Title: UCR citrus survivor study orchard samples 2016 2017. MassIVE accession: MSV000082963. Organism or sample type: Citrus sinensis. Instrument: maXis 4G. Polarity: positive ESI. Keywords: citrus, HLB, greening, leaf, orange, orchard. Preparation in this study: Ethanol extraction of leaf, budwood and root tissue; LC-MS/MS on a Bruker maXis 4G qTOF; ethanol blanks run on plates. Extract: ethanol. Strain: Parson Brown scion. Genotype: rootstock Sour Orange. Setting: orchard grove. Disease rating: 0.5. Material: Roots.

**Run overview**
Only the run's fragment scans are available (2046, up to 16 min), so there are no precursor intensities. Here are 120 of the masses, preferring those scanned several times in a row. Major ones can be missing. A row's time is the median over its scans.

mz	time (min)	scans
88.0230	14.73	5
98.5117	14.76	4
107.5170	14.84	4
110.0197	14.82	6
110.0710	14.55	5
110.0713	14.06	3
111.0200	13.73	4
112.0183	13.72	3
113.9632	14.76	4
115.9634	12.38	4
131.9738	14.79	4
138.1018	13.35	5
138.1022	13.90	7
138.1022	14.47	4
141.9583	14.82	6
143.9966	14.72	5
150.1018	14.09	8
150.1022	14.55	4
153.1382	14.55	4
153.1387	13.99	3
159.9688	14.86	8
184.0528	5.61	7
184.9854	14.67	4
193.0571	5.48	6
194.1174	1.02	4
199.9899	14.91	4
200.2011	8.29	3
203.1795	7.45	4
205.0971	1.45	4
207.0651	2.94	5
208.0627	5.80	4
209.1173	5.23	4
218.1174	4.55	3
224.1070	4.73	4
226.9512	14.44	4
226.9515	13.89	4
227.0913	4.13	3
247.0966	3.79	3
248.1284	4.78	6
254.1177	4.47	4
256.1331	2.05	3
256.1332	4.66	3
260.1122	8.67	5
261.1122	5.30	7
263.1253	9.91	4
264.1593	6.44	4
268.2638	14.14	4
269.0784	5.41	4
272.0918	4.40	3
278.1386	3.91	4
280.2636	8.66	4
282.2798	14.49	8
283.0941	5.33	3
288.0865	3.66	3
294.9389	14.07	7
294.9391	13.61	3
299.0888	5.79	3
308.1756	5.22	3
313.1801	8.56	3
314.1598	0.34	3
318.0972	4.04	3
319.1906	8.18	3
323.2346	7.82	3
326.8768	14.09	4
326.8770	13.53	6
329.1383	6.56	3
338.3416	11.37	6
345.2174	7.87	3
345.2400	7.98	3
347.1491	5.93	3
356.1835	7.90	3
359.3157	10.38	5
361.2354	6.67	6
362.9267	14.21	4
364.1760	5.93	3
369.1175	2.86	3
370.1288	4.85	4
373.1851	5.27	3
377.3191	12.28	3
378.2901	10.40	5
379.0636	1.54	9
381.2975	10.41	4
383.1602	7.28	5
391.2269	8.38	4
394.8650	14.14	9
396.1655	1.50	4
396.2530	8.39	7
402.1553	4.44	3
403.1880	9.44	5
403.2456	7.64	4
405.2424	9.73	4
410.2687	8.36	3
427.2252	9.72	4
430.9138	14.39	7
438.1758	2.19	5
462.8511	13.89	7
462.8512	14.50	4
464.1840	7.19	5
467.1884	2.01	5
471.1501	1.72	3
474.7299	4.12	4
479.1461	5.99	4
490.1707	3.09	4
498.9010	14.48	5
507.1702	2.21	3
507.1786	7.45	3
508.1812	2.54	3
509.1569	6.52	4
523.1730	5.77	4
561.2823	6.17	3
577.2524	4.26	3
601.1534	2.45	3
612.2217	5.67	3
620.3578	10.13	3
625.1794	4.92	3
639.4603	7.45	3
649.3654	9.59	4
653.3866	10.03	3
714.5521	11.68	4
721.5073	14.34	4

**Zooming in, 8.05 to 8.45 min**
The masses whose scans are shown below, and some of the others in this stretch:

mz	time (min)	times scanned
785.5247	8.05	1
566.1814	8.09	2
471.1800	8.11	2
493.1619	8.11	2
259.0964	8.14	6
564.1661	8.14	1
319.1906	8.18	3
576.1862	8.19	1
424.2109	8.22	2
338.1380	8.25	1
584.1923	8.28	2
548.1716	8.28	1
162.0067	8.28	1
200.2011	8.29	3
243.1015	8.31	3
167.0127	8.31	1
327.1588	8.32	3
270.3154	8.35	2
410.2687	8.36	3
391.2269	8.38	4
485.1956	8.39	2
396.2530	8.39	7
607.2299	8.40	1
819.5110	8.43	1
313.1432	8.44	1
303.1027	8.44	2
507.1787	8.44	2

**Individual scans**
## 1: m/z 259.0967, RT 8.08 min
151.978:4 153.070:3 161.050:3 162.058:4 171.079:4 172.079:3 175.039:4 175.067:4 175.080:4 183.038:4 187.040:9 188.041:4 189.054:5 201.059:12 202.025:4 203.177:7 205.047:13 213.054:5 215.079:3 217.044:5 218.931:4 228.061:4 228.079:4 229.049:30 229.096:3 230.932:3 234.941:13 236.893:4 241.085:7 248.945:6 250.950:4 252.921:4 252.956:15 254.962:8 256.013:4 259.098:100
Ion formula C15H15O4+; adduct and structure open.

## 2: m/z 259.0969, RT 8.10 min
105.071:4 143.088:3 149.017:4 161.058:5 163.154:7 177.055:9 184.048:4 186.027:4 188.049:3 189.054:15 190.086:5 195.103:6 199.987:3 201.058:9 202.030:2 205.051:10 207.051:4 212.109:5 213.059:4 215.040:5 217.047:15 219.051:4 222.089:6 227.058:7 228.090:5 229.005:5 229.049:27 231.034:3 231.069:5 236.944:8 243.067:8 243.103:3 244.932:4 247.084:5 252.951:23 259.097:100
Ion formula C15H15O4+; adduct and structure open.

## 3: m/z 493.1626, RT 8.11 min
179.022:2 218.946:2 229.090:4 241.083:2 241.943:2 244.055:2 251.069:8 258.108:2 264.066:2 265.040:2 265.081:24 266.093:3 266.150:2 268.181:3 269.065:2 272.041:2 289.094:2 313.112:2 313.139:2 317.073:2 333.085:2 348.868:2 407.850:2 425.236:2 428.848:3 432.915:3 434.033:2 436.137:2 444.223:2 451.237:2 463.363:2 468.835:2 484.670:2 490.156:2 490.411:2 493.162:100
Likely formula C29H26O6 ([M+Na]+, ion C29H26NaO6+). This scan alone may not settle the call.
Peak formulas, by exact mass: 241.083 C13H14NaO3+ | 265.081 C15H14NaO3+ | 333.085 C22H14NaO2+ | 493.162 precursor

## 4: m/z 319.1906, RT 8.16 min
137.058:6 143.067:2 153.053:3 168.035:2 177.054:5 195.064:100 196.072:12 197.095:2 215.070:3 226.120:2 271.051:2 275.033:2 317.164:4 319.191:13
Likely formula C19H26O4 ([M+H]+, ion C19H27O4+). This scan alone may not settle the call.
Peak formulas, by exact mass: 177.054 C10H9O3+ | 195.064 C10H11O4+ | 319.191 precursor

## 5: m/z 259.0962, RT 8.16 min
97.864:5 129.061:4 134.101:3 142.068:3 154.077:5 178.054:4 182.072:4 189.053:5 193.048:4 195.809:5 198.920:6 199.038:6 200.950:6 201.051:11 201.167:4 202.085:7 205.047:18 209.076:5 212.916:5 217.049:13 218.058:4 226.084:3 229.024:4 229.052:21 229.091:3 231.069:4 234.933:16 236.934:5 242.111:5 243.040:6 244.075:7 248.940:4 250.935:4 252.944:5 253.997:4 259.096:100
Tentative composition C15H15O4+.

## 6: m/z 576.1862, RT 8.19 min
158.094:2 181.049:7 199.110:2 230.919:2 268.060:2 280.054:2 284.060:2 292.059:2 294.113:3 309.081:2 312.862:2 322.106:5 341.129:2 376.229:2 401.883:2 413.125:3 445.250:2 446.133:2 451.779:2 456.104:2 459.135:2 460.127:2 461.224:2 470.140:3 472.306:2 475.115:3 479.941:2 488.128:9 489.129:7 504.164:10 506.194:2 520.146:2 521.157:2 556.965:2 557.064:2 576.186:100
Candidate ion formulas, none certain: C31H30NO10+ 0.17.

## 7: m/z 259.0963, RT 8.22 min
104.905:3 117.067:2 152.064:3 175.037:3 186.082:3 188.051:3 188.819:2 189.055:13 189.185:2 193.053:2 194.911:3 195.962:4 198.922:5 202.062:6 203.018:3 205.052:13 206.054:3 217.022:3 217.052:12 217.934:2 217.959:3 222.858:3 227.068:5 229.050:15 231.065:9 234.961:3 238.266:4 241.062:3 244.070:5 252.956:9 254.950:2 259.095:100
Likely formula C15H14O4 ([M+H]+, ion C15H15O4+).

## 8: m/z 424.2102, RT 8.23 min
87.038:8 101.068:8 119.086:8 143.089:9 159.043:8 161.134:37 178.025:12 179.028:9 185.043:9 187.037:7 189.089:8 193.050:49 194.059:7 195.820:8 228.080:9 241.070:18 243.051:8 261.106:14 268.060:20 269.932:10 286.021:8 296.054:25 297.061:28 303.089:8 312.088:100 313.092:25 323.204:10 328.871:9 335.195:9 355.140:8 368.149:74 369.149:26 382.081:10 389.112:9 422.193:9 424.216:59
Losses from the precursor: C4H8 to 368.149. By mass alone: 119.086 C9H11+.

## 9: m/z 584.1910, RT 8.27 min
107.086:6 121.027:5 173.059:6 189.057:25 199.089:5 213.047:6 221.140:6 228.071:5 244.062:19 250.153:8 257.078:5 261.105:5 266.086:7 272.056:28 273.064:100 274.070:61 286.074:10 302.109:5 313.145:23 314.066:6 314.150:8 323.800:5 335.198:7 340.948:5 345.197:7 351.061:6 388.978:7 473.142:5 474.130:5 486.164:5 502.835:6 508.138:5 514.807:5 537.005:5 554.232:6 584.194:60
Ion formula C33H30NO9+; adduct and structure open. This scan alone may not settle the call.
Peak formulas, by exact mass: 107.086 C8H11+ | 121.027 C7H5O2+ | 173.059 C11H9O2+ | 228.071 C6H14NO8+ | 257.078 C15H13O4+ | 266.086 C9H16NO8+ | 272.056 C14H10NO5+ | 274.070 C14H12NO5+ | 314.066 C16H12NO6+ | 508.138 C30H22NO7+ | 584.194 precursor

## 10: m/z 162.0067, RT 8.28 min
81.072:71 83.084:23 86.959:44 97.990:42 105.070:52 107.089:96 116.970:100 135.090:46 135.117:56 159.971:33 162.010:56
Losses from the precursor: CH2O2 + H2O to 97.990.

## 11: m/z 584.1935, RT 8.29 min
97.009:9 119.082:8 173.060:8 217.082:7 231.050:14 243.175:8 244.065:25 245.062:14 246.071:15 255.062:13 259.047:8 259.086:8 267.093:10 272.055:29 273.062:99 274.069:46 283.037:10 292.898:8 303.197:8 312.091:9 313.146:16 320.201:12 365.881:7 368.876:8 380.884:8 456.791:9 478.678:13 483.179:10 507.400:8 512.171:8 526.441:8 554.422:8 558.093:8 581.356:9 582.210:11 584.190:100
Tentative composition C33H30NO9+. This scan alone may not settle the call.
Peak formulas, by exact mass: 173.060 C11H9O2+ | 231.050 C9H11O7+ | 244.065 C6H14NO9+ | 272.055 C14H10NO5+ | 273.062 C11H13O8+ | 274.069 C14H12NO5+ | 483.179 C30H27O6+ | 512.171 C30H26NO7+ | 584.190 precursor

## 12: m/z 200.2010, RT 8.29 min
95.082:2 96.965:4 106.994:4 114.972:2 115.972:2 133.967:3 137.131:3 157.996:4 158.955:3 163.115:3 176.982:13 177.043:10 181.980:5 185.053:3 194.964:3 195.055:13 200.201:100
Tentative composition C12H26NO+. This scan alone may not settle the call.

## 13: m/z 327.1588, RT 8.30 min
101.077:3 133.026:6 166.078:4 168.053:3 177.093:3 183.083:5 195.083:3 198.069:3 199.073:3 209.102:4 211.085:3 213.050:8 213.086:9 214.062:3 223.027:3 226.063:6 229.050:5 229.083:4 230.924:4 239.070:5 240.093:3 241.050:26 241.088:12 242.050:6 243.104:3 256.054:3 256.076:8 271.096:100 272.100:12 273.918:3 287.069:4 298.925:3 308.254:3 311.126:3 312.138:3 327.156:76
Likely formula C20H22O4 ([M+H]+, ion C20H23O4+).
Peak formulas, by exact mass: 229.050 C13H9O4+ | 239.070 C15H11O3+ | 241.050 C14H9O4+ | 241.088 C15H13O3+ | 271.096 C16H15O4+ | 327.156 precursor

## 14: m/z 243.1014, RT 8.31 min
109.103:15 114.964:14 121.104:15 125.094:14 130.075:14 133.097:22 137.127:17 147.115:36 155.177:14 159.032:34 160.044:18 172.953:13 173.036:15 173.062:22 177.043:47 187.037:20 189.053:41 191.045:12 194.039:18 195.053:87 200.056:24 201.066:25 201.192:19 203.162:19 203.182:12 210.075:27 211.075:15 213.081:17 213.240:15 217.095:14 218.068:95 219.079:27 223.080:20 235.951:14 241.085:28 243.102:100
Tentative composition C15H15O3+. This scan alone may not settle the call. Some main peaks are unassigned, so the spectrum may be mixed.

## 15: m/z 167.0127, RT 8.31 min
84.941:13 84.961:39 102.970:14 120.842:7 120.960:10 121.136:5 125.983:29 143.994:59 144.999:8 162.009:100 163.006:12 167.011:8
Reads as calcium adduct ion (CaC5H7N2O2+).

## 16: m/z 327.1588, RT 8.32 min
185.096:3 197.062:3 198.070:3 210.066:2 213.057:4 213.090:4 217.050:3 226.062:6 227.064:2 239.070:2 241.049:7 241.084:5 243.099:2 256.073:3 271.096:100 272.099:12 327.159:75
Likely formula C20H22O4 ([M+H]+, ion C20H23O4+).
Possible structures for C20H22O4 [M+H]+ (probability): Dipetalin, COc1c2c(c3ccc(=O)oc3c1CC=C(C)C)OC(C)(C)C=C2, p=0.08 | COc1c(CC=C(C)C)c2c(c3oc(=O)ccc13)C=CC(C)(C)O2, p=0.03 | something else, p=0.89
Peak formulas, by exact mass: 213.090 C14H13O2+ | 241.049 C14H9O4+ | 241.084 C15H13O3+ | 271.096 C16H15O4+ | 327.159 precursor

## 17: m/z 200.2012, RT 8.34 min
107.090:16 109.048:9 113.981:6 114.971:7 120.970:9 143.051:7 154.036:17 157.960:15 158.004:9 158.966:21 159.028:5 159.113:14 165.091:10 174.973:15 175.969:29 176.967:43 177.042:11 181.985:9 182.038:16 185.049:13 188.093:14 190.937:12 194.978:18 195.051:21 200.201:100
Tentative composition C12H26NO+. Some main peaks are unassigned, so the spectrum may be mixed.

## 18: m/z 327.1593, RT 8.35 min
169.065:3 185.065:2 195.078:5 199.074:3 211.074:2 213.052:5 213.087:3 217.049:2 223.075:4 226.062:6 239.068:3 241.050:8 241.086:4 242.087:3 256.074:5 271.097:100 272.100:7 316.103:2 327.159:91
Likely formula C20H22O4 ([M+H]+, ion C20H23O4+).
Possible structures for C20H22O4 [M+H]+ (probability): Dipetalin, COc1c2c(c3ccc(=O)oc3c1CC=C(C)C)OC(C)(C)C=C2, p=0.08 | COc1c(CC=C(C)C)c2c(c3oc(=O)ccc13)C=CC(C)(C)O2, p=0.03 | something else, p=0.89
Peak formulas, by exact mass: 241.050 C14H9O4+ | 271.097 C16H15O4+ | 327.159 precursor

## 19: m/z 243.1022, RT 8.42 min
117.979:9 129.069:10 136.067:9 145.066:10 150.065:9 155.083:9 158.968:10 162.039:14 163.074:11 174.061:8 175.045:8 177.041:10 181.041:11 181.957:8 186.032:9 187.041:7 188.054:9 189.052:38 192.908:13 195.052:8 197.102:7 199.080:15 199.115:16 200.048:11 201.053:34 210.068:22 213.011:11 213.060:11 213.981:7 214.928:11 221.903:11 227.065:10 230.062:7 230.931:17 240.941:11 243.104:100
Tentative composition C15H15O3+.

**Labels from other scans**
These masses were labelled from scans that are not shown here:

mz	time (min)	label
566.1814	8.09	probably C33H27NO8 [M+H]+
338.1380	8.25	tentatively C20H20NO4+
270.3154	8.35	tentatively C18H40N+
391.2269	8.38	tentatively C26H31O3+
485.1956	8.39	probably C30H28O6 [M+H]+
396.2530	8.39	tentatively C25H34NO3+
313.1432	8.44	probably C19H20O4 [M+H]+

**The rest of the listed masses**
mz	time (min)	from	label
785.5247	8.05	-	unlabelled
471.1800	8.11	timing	probably [M+H]+ of the molecule that gives 493.1619 (C29H26O6)
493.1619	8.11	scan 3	probably C29H26O6 [M+Na]+
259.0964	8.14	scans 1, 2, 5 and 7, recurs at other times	probably C15H14O4 [M+H]+ (perhaps background, or a peak's tail)
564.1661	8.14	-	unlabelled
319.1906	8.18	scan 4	probably C19H26O4 [M+H]+
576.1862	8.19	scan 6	unlabelled
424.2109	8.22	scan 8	unlabelled
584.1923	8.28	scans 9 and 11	probably C33H30NO9+
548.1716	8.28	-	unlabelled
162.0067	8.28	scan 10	unlabelled
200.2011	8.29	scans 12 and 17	tentatively C12H26NO+
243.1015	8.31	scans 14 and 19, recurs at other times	tentatively C15H15O3+ (the spectrum may be mixed) (perhaps background, or a peak's tail)
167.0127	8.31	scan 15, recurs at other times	probably a calcium adduct ion (perhaps background, or a peak's tail)
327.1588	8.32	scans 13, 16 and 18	probably C20H22O4 [M+H]+
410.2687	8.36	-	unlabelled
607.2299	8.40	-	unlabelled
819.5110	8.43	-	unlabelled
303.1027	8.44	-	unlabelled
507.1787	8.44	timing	probably [M+Na]+ of the molecule that gives 485.1956 (C30H28O6)

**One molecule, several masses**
- At 8.11 min, 2 masses probably come from one molecule, C29H26O6: 493.1619 [M+Na]+ and 471.1800 [M+H]+.
- At 8.39 min, 2 masses probably come from one molecule, C30H28O6: 485.1956 [M+H]+ and 507.1787 [M+Na]+.